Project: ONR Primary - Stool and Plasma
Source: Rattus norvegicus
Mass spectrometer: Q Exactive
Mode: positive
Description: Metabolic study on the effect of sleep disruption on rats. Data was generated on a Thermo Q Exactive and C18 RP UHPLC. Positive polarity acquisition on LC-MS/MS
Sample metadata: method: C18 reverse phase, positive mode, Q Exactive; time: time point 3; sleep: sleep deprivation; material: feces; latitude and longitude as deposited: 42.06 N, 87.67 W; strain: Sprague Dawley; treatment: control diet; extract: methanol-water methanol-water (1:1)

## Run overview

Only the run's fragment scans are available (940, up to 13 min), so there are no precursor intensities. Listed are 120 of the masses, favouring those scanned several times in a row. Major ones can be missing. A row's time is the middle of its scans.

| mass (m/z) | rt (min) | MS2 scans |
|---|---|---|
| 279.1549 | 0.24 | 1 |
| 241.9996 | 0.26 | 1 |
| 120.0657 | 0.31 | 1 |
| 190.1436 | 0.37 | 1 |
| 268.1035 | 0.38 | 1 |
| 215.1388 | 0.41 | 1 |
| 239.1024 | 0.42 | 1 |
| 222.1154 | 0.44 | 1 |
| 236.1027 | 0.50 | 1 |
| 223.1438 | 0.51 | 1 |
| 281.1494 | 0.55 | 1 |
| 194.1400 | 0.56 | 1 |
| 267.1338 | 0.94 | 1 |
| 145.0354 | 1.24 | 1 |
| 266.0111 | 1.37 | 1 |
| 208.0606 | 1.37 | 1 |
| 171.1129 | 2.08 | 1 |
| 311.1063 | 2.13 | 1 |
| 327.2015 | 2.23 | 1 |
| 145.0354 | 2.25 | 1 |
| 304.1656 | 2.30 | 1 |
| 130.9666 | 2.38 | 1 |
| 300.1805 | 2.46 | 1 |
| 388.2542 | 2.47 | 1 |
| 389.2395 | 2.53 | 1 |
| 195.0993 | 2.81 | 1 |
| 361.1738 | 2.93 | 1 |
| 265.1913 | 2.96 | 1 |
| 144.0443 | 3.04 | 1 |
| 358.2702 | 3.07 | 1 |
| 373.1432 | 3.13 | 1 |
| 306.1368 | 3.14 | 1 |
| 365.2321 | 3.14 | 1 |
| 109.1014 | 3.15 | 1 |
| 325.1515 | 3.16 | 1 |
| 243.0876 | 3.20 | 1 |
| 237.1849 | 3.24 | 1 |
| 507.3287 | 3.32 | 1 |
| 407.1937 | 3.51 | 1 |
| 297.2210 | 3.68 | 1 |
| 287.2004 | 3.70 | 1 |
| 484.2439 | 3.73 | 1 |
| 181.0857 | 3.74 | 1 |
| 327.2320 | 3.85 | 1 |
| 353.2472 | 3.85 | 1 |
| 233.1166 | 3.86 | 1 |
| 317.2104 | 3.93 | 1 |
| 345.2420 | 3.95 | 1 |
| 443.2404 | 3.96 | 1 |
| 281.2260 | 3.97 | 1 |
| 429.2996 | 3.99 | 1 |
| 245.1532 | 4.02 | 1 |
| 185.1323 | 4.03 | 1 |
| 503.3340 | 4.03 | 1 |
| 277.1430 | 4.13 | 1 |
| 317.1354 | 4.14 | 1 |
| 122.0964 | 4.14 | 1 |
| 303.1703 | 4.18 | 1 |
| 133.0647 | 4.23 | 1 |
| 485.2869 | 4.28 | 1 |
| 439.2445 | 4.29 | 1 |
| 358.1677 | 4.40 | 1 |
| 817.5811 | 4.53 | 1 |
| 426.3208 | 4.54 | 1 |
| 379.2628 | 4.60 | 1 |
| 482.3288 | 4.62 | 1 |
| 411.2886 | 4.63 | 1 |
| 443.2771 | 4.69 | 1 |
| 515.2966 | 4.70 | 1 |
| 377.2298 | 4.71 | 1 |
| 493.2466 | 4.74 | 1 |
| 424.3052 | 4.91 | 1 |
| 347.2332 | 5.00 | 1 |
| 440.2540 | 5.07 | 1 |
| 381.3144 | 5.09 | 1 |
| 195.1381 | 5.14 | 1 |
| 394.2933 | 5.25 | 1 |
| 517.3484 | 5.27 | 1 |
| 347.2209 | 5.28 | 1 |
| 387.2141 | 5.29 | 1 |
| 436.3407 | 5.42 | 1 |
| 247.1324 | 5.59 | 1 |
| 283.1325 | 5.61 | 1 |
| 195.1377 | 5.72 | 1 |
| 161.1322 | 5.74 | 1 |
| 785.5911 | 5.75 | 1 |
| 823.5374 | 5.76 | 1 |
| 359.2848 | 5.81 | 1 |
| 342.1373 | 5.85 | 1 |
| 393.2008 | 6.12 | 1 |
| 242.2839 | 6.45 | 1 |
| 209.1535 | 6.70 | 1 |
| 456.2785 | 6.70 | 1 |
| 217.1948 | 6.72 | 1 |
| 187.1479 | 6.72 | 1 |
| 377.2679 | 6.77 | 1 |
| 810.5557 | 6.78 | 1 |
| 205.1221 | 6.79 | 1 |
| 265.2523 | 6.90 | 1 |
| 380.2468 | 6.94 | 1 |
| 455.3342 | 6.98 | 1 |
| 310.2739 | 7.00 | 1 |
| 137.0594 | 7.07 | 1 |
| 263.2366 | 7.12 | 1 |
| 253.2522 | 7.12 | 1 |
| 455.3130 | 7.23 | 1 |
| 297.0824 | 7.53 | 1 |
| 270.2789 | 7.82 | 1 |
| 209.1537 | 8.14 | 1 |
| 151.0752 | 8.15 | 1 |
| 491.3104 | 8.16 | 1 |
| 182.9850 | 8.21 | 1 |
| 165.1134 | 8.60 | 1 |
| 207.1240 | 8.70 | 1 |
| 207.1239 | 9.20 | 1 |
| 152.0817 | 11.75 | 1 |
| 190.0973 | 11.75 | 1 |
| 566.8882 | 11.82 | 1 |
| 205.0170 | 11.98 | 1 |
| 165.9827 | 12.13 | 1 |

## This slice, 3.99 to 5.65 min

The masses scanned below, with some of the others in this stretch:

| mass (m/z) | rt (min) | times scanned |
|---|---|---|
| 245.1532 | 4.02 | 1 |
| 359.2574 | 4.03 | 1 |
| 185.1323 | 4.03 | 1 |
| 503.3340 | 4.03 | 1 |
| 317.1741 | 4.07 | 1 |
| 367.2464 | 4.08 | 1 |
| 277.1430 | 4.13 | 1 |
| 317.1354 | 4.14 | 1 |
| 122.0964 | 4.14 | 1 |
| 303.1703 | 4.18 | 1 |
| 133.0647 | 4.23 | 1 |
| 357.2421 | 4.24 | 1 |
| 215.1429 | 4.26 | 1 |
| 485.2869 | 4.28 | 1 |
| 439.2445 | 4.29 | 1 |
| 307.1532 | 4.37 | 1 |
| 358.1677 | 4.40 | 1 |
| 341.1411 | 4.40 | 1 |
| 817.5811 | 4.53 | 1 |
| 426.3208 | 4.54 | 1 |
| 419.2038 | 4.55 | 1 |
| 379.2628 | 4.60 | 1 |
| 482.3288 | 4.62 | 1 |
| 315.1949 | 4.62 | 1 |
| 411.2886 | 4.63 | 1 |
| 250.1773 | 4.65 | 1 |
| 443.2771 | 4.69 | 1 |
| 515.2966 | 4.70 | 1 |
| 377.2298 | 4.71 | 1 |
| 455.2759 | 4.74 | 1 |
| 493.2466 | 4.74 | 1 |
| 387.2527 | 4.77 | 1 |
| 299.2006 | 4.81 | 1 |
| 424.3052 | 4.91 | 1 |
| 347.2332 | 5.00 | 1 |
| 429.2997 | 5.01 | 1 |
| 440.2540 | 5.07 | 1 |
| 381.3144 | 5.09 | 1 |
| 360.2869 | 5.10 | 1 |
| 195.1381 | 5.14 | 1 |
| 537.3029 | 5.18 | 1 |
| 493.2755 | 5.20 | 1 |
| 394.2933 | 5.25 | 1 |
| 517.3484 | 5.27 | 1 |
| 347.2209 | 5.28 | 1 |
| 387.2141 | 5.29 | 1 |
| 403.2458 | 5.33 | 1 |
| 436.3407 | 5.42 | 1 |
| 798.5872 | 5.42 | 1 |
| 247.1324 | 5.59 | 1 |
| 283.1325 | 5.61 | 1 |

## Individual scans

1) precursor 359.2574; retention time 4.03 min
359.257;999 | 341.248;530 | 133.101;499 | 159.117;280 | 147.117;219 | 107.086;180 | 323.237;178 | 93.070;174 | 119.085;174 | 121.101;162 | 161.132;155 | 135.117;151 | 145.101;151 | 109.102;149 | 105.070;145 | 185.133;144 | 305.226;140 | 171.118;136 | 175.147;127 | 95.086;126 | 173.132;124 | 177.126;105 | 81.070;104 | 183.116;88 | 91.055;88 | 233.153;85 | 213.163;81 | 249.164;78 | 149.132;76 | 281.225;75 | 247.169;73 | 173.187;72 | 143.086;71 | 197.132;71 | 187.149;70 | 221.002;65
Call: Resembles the [M+H]+ spectrum of 9-acetyl-17-hydroxy-10,14-dimethyl-20-oxahexacyclo[11.9.0.0<2,10>.0<4,9>.0<14, 19>.0<19,21>]docosane (CC(=O)C12CCCCC1CC1C3CC4OC45CC(O)CCC5(C)C3CCC12C, m/z 387.2894); the precursor differs by -C2H4. Likely C23H34O3, observed as [M+H]+. The scaffold is a hypothesis.
Annotated peaks:
  81.070 C6H9+
  91.055 C7H7+
  93.070 C7H9+
  95.086 C7H11+
  105.070 C8H9+
  107.086 C8H11+
  109.102 C8H13+
  119.085 C9H11+
  121.101 C9H13+
  133.101 C10H13+
  135.117 C10H15+
  143.086 C11H11+
  145.101 C11H13+
  147.117 C11H15+
  149.132 C11H17+
  159.117 C12H15+
  161.132 C12H17+ (loss of C11H18O3)
  171.118 C13H15+ (loss of C10H20O3)
  173.132 C13H17+ (loss of C10H18O3)
  175.147 C13H19+ (loss of C10H16O3)
  183.116 C14H15+ (loss of C9H20O3)
  185.133 C14H17+ (loss of C9H18O3)
  197.132 C15H17+ (loss of C8H18O3)
  213.163 C16H21+ (loss of C7H14O3)
  305.226 C23H29+ (loss of 3 H2O)
  323.237 C23H31O+ (loss of 2 H2O)
  341.248 C23H33O2+ (loss of H2O)
  359.257 C23H35O3+ (precursor)

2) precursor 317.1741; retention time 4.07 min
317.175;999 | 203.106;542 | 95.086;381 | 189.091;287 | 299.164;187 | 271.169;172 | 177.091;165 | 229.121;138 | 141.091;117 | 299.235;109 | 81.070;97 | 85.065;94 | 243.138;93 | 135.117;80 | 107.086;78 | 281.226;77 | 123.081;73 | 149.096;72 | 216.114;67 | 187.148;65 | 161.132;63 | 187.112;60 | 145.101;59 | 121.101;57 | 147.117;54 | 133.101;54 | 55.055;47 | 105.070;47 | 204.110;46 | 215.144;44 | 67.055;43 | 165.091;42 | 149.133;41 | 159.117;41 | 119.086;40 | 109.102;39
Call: The ion is C19H25O4+.
Annotated peaks:
  55.055 C4H7+
  67.055 C5H7+
  81.070 C6H9+
  85.065 C5H9O+
  95.086 C7H11+
  105.070 C8H9+
  107.086 C8H11+
  109.102 C8H13+
  119.086 C9H11+ (loss of C10H14O4)
  121.101 C9H13+ (loss of C10H12O4)
  123.081 C8H11O+ (loss of C11H14O3)
  133.101 C10H13+ (loss of C9H12O4)
  135.117 C10H15+ (loss of C9H10O4)
  141.091 C8H13O2+ (loss of C11H12O2)
  145.101 C11H13+ (loss of C8H12O4)
  147.117 C11H15+ (loss of C8H10O4)
  149.096 C10H13O+ (loss of C9H12O3)
  149.133 C11H17+ (loss of C8H8O4)
  159.117 C12H15+ (loss of C7H10O4)
  161.132 C12H17+ (loss of C7H8O4)
  165.091 C10H13O2+ (loss of C9H12O2)
  177.091 C11H13O2+ (loss of C8H12O2)
  187.112 C13H15O+ (loss of C6H10O3)
  187.148 C14H19+ (loss of C5H6O4)
  189.091 C12H13O2+ (loss of C7H12O2)
  203.106 C13H15O2+ (loss of C6H10O2)
  215.144 C15H19O+ (loss of C4H6O3)
  216.114 C14H16O2+•
  243.138 C16H19O2+ (loss of C3H6O2)
  271.169 C18H23O2+ (loss of CH2O2)
  299.164 C19H23O3+ (loss of H2O)
  317.175 C19H25O4+ (precursor)

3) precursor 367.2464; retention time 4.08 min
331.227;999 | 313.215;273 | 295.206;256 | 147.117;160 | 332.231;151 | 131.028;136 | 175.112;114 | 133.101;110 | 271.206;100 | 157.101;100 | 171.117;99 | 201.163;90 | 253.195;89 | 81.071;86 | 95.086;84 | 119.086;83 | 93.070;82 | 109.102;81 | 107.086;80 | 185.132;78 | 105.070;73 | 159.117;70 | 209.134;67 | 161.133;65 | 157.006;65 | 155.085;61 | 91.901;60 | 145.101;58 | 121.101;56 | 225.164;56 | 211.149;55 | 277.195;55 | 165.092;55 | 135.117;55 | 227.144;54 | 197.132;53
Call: Likely formula C21H34O5 ([M+H]+, ion C21H35O5+).
Annotated peaks:
  81.071 C6H9+
  93.070 C7H9+
  95.086 C7H11+
  105.070 C8H9+
  107.086 C8H11+
  109.102 C8H13+
  119.086 C9H11+
  121.101 C9H13+
  133.101 C10H13+
  135.117 C10H15+
  145.101 C11H13+
  147.117 C11H15+
  155.085 C12H11+
  157.101 C12H13+
  159.117 C12H15+
  161.133 C12H17+
  165.092 C10H13O2+
  171.117 C13H15+
  175.112 C12H15O+ (loss of C9H20O4)
  185.132 C14H17+
  197.132 C15H17+
  201.163 C15H21+ (loss of C6H14O5)
  253.195 C19H25+
  271.206 C19H27O+
  277.195 C21H25+
  295.206 C21H27O+
  331.227 C21H31O3+ (loss of 2 H2O)
Structure candidates for C21H34O5 [M+H]+, most likely first:
  Cortolone, CC12CCC(O)CC1CCC1C2C(=O)CC2(C)C1CCC2(O)C(O)CO, p=19%
  CC12CC(=O)C3C(CCC4C(O)C(O)CCC43C)C1CCC2C(O)CO (in silico), p=3%
  not listed, p=78%

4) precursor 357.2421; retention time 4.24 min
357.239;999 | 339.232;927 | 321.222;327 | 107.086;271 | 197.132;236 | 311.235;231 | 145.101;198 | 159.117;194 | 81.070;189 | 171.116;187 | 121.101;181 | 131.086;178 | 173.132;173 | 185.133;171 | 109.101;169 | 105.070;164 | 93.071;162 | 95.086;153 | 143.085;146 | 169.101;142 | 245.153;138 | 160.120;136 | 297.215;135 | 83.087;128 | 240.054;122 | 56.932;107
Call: The ion is C23H33O3+.
Annotated peaks:
  81.070 C6H9+
  83.087 C6H11+
  93.071 C7H9+
  95.086 C7H11+
  105.070 C8H9+
  107.086 C8H11+
  109.101 C8H13+
  121.101 C9H13+
  131.086 C10H11+
  143.085 C11H11+
  145.101 C11H13+
  159.117 C12H15+ (loss of C11H18O3)
  169.101 C13H13+ (loss of C10H20O3)
  171.116 C13H15+ (loss of C10H18O3)
  173.132 C13H17+ (loss of C10H16O3)
  185.133 C14H17+ (loss of C9H16O3)
  197.132 C15H17+ (loss of C8H16O3)
  245.153 C16H21O2+ (loss of C7H12O)
  321.222 C23H29O+ (loss of 2 H2O)
  339.232 C23H31O2+ (loss of H2O)
  357.239 C23H33O3+ (precursor)

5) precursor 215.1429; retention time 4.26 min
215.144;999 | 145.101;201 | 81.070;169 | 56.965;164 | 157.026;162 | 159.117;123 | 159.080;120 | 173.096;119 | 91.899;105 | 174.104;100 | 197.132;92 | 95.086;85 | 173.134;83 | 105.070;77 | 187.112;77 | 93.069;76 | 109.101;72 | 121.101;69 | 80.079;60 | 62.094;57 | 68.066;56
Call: The ion is C15H19O+.
Annotated peaks:
  81.070 C6H9+ (loss of C9H10O)
  93.069 C7H9+ (loss of C8H10O)
  95.086 C7H11+ (loss of C8H8O)
  105.070 C8H9+ (loss of C7H10O)
  109.101 C8H13+ (loss of C7H6O)
  121.101 C9H13+ (loss of C6H6O)
  145.101 C11H13+ (loss of C4H6O)
  159.080 C11H11O+ (loss of C4H8)
  159.117 C12H15+ (loss of C3H4O)
  173.096 C12H13O+ (loss of C3H6)
  174.104 C12H14O+•
  187.112 C13H15O+ (loss of C2H4)
  197.132 C15H17+ (loss of H2O)
  215.144 C15H19O+ (precursor)
Structure candidates for C15H20O2 [M+H-H2O]+, most likely first:
  C=C1C(=O)OC2CC3(C)CCCC(=C)C3CC12, p=26%
  Frullanolide, C=C1C(=O)OC2C3=C(C)CCCC3(C)CCC12, p=5%
  not listed, p=69%

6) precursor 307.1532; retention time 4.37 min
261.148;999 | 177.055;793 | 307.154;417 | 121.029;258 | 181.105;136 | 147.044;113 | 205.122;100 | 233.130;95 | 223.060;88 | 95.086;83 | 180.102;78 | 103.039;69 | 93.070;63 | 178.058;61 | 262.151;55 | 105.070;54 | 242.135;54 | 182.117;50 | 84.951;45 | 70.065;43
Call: The ion is C17H23O5+.
Annotated peaks:
  93.070 C7H9+
  95.086 C7H11+
  103.039 C4H7O3+
  105.070 C8H9+
  121.029 C7H5O2+ (loss of C10H18O3)
  147.044 C9H7O2+ (loss of C8H16O3)
  177.055 C10H9O3+ (loss of C7H14O2)
  205.122 C13H17O2+ (loss of C4H6O3)
  223.060 C11H11O5+ (loss of C6H12)
  261.148 C16H21O3+ (loss of CH2O2)
  307.154 C17H23O5+ (precursor)

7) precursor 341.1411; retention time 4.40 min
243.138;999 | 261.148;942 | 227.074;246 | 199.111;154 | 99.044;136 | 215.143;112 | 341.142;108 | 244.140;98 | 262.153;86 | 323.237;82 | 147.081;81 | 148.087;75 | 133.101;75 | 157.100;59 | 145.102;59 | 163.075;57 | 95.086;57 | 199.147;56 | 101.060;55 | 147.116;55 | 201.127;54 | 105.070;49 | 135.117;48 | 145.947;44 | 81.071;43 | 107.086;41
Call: The ion is C17H25O5S+. This ion alone may not settle the call.
Annotated peaks:
  81.071 C6H9+
  95.086 C7H11+
  99.044 C5H7O2+
  101.060 C5H9O2+
  105.070 C8H9+
  107.086 C8H11+
  133.101 C10H13+
  135.117 C10H15+
  145.102 C11H13+ (loss of C6H12O5S)
  147.081 C10H11O+ (loss of C7H14O4S)
  147.116 C11H15+ (loss of C6H10O5S)
  157.100 C12H13+ (loss of C5H12O5S)
  163.075 C10H11O2+ (loss of C7H14O3S)
  199.111 C14H15O+
  199.147 C15H19+ (loss of C2H6O5S)
  201.127 C14H17O+ (loss of C3H8O4S)
  215.143 C15H19O+ (loss of C2H6O4S)
  227.074 C11H15O3S+ (loss of C6H10O2)
  243.138 C16H19O2+
  261.148 C16H21O3+ (loss of CH4O2S)
  341.142 C17H25O5S+ (precursor)

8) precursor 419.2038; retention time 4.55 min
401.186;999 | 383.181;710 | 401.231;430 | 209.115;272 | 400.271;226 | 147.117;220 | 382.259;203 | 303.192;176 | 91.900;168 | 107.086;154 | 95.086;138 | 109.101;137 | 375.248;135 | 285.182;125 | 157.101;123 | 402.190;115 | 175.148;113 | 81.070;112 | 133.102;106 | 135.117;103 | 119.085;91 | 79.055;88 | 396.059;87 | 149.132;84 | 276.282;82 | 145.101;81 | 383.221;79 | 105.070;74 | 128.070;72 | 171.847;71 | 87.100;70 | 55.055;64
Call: Small ions: 157.101 C12H13+, 147.117 C11H15+, 145.101 C11H13+, 135.117 C10H15+, 133.102 C10H13+, 128.070 C6H10NO2+, 119.085 C9H11+, 109.101 C8H13+, 107.086 C8H11+, 105.070 C8H9+, 95.086 C7H11+, 81.070 C6H9+, 79.055 C6H7+.

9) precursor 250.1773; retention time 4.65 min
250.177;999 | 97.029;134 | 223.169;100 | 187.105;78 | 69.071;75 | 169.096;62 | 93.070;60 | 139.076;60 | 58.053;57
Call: The ion is C13H25NNaO2+. This ion alone may not settle the call.
Annotated peaks:
  69.071 C5H9+ (loss of C8H16NNaO2)
  93.070 C7H9+
  97.029 C5H5O2+
  139.076 C8H11O2+
  250.177 C13H25NNaO2+ (precursor)

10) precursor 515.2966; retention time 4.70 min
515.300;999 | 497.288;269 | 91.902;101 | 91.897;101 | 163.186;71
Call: Tentative composition C28H44NaO7+. This scan alone may not settle the call.

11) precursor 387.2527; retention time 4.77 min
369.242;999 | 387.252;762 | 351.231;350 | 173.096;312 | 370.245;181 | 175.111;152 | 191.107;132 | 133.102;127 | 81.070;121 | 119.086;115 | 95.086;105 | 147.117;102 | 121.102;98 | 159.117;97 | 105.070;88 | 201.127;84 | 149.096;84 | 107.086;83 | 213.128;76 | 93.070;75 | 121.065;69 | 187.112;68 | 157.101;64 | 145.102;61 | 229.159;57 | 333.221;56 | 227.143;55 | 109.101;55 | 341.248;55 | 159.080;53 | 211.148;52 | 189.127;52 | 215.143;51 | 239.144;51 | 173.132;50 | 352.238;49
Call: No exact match. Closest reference: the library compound, CC(CCC(=O)O)C1CCC2C3CC(=O)C4CC(O)CCC4(C)C3CCC12C ([M+H-H2O]+ 373.2737), shifted by +13.9793 (+O -H2). Ion formula C24H35O4+. Probably CH2 oxidized to a carbonyl; the site is not known. The formula is firmer than the structure.
Annotated peaks:
  95.086 C7H11+
  105.070 C8H9+
  107.086 C8H11+
  109.101 C8H13+
  119.086 C9H11+
  121.065 C8H9O+
  121.102 C9H13+
  133.102 C10H13+
  145.102 C11H13+
  147.117 C11H15+
  149.096 C10H13O+
  157.101 C12H13+
  159.080 C11H11O+
  159.117 C12H15+
  173.096 C12H13O+
  173.132 C13H17+
  175.111 C12H15O+
  187.112 C13H15O+
  189.127 C13H17O+ (loss of C11H18O3)
  191.107 C12H15O2+ (loss of C12H20O2)
  201.127 C14H17O+ (loss of C10H18O3)
  211.148 C16H19+ (loss of C8H16O4)
  213.128 C15H17O+ (loss of C9H18O3)
  215.143 C15H19O+ (loss of C9H16O3)
  227.143 C16H19O+ (loss of C8H16O3)
  229.159 C16H21O+ (loss of C8H14O3)
  239.144 C17H19O+ (loss of C7H16O3)
  333.221 C24H29O+ (loss of 3 H2O)
  351.231 C24H31O2+ (loss of 2 H2O)
  369.242 C24H33O3+ (loss of H2O)
  387.252 C24H35O4+ (precursor)

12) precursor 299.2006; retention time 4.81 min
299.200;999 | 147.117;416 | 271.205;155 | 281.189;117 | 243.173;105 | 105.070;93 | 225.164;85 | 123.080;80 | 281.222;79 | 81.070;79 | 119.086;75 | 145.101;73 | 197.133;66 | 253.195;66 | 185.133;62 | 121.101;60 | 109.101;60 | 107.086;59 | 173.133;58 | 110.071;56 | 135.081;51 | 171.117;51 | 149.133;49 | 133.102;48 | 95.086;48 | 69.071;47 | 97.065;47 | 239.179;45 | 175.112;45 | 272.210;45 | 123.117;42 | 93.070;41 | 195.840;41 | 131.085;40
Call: The ion is C20H27O2+.
Annotated peaks:
  69.071 C5H9+
  81.070 C6H9+
  93.070 C7H9+
  95.086 C7H11+
  97.065 C6H9O+
  105.070 C8H9+ (loss of C12H18O2)
  107.086 C8H11+ (loss of C12H16O2)
  109.101 C8H13+ (loss of C12H14O2)
  119.086 C9H11+ (loss of C11H16O2)
  121.101 C9H13+ (loss of C11H14O2)
  123.080 C8H11O+ (loss of C12H16O)
  123.117 C9H15+ (loss of C11H12O2)
  131.085 C10H11+ (loss of C10H16O2)
  133.102 C10H13+ (loss of C10H14O2)
  135.081 C9H11O+ (loss of C11H16O)
  145.101 C11H13+ (loss of C9H14O2)
  147.117 C11H15+ (loss of C9H12O2)
  149.133 C11H17+ (loss of C9H10O2)
  171.117 C13H15+ (loss of C7H12O2)
  173.133 C13H17+ (loss of C7H10O2)
  175.112 C12H15O+ (loss of C8H12O)
  185.133 C14H17+ (loss of C6H10O2)
  197.133 C15H17+ (loss of C5H10O2)
  225.164 C17H21+ (loss of C3H6O2)
  239.179 C18H23+ (loss of C2H4O2)
  253.195 C19H25+ (loss of CH2O2)
  271.205 C19H27O+ (loss of CO)
  281.189 C20H25O+ (loss of H2O)
  299.200 C20H27O2+ (precursor)

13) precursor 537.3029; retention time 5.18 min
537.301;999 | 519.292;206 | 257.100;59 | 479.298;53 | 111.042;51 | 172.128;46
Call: The ion is C27H46NaO9+.
Annotated peaks:
  111.042 C4H8NaO2+
  257.100 C10H18NaO6+
  479.298 C25H44NaO7+ (loss of C2H2O2)
  519.292 C27H44NaO8+ (loss of H2O)
  537.301 C27H46NaO9+ (precursor)

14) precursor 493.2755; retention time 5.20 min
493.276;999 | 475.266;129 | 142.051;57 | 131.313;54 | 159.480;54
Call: Tentative composition C25H42NaO8+. This scan alone may not settle the call.

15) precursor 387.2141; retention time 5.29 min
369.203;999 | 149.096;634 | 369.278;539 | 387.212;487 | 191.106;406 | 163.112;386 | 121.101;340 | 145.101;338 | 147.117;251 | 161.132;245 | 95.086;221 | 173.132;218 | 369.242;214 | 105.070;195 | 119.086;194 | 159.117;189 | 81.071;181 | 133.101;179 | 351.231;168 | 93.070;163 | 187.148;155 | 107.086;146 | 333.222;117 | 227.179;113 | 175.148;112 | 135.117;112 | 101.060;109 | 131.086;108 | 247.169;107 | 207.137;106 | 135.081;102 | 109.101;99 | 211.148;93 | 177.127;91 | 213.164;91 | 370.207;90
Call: Likely formula C21H32O5 ([M+Na]+, ion C21H32NaO5+).
Annotated peaks:
  81.071 C6H9+
  93.070 C7H9+
  95.086 C7H11+
  101.060 C5H9O2+
  105.070 C8H9+
  107.086 C8H11+
  109.101 C8H13+
  119.086 C9H11+
  121.101 C9H13+
  131.086 C10H11+
  133.101 C10H13+
  135.081 C9H11O+
  135.117 C10H15+
  145.101 C11H13+
  147.117 C11H15+
  149.096 C10H13O+
  159.117 C12H15+
  161.132 C12H17+
  163.112 C11H15O+
  173.132 C13H17+
  175.148 C13H19+
  177.127 C12H17O+
  187.148 C14H19+
  191.106 C12H15O2+ (loss of C9H17NaO3)
  207.137 C13H19O2+ (loss of C8H13NaO3)
  211.148 C16H19+
  213.164 C16H21+ (loss of C5H11NaO5)
  227.179 C17H23+ (loss of C4H9NaO5)
  247.169 C16H23O2+ (loss of C5H9NaO3)
  369.203 C21H30NaO4+ (loss of H2O)
  387.212 C21H32NaO5+ (precursor)
Structure candidates for C21H32O5 [M+Na]+, most likely first:
  Tetrahydrocortisone, CC12CCC(O)CC1CCC1C2C(=O)CC2(C)C1CCC2(O)C(=O)CO, p=38%
  Tetrahydroaldosterone, CC12CCC(O)CC1CCC1C2C2CC3(C(O)O2)C(C(=O)CO)CCC13, p=10%
  Insignin A, CC(=O)C1COC(O)C2(O)C3CC=C4CC(O)CCC4(C)C3CCC12C, p=4%
  not listed, p=48%

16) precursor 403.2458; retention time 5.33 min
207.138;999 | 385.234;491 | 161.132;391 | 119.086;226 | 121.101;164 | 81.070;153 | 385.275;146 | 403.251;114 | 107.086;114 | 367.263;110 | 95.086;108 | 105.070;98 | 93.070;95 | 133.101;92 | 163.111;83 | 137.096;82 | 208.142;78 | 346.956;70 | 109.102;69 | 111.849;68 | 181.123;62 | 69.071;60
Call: Small ions: 161.132 C12H17+, 137.096 C9H13O+, 133.101 C10H13+, 121.101 C9H13+, 119.086 C9H11+, 109.102 C8H13+, 107.086 C8H11+, 105.070 C8H9+, 95.086 C7H11+, 93.070 C7H9+, 81.070 C6H9+. Formula candidates: C22H36NaO5+ 0.08.

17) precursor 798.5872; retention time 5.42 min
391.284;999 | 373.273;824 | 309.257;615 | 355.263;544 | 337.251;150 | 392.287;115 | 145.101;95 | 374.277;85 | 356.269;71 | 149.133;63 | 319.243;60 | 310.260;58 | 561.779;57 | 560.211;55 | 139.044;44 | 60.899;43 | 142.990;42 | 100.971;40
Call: The ion is C48H80NO8+. This ion alone may not settle the call.
Annotated peaks:
  145.101 C11H13+
  149.133 C11H17+
  309.257 C23H33+
  319.243 C24H31+
  355.263 C24H35O2+
  373.273 C24H37O3+
  391.284 C24H39O4+

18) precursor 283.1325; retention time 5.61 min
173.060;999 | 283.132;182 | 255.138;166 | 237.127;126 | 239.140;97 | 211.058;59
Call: The ion is C18H19O3+.
Annotated peaks:
  173.060 C11H9O2+ (loss of C7H10O)
  237.127 C17H17O+ (loss of CH2O2)
  255.138 C17H19O2+ (loss of CO)
  283.132 C18H19O3+ (precursor)

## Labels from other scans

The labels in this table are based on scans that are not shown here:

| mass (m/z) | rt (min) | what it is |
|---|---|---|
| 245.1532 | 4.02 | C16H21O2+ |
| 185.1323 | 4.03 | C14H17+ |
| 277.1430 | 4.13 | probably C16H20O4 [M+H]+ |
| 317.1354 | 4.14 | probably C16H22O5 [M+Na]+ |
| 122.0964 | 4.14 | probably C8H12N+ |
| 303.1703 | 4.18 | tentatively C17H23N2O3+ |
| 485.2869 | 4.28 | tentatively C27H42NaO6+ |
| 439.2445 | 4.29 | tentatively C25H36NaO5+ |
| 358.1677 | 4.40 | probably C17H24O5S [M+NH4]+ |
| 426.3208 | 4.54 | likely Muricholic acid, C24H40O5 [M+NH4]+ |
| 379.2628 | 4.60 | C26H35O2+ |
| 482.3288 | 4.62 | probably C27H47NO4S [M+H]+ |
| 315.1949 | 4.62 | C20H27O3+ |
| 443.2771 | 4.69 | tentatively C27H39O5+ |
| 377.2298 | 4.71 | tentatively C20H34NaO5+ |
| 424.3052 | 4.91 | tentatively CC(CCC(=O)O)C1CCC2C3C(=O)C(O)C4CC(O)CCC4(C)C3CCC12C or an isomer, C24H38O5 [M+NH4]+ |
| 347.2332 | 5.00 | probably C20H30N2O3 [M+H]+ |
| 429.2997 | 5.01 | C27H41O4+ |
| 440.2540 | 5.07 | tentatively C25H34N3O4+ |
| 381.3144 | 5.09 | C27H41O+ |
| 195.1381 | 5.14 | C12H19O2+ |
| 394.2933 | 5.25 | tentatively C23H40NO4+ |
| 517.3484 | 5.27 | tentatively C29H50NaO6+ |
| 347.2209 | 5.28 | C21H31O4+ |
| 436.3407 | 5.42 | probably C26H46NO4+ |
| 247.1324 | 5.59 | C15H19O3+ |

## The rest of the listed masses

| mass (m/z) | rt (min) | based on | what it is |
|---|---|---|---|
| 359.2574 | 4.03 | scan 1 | probably C23H34O3 [M+H]+ |
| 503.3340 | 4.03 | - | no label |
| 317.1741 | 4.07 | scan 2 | C19H25O4+ |
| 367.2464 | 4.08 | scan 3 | probably C21H34O5 [M+H]+ |
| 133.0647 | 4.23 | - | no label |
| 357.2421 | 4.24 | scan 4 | C23H33O3+ |
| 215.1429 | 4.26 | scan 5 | C15H19O+ |
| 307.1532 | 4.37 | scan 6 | C17H23O5+ |
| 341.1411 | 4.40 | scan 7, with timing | probably [M+H]+ of the molecule that gives 358.1677 (C17H24O5S) |
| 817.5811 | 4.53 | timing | probably [2M+H]+ of the molecule that gives 426.3208 (likely Muricholic acid) |
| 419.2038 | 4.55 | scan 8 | no label |
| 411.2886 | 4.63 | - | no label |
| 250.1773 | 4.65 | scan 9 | probably C13H25NNaO2+ |
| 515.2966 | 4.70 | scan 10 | tentatively C28H44NaO7+ |
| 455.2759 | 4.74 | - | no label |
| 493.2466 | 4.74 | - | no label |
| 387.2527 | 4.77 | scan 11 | C24H35O4+ |
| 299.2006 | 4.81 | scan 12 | C20H27O2+ |
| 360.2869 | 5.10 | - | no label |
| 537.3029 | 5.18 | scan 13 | C27H46NaO9+ |
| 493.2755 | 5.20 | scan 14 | tentatively C25H42NaO8+ |
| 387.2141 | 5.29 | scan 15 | probably C21H32O5 [M+Na]+ |
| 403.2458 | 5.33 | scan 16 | no label |
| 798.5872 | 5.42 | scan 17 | probably C48H80NO8+ |
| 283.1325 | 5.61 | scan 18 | C18H19O3+ |

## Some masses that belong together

- At 4.40 min, 2 masses probably come from one molecule, C17H24O5S: 358.1677 [M+NH4]+ and 341.1411 [M+H]+.
- At 4.54 min, 2 masses probably come from one molecule, likely Muricholic acid (C24H40O5): 426.3208 [M+NH4]+ and 817.5811 [2M+H]+.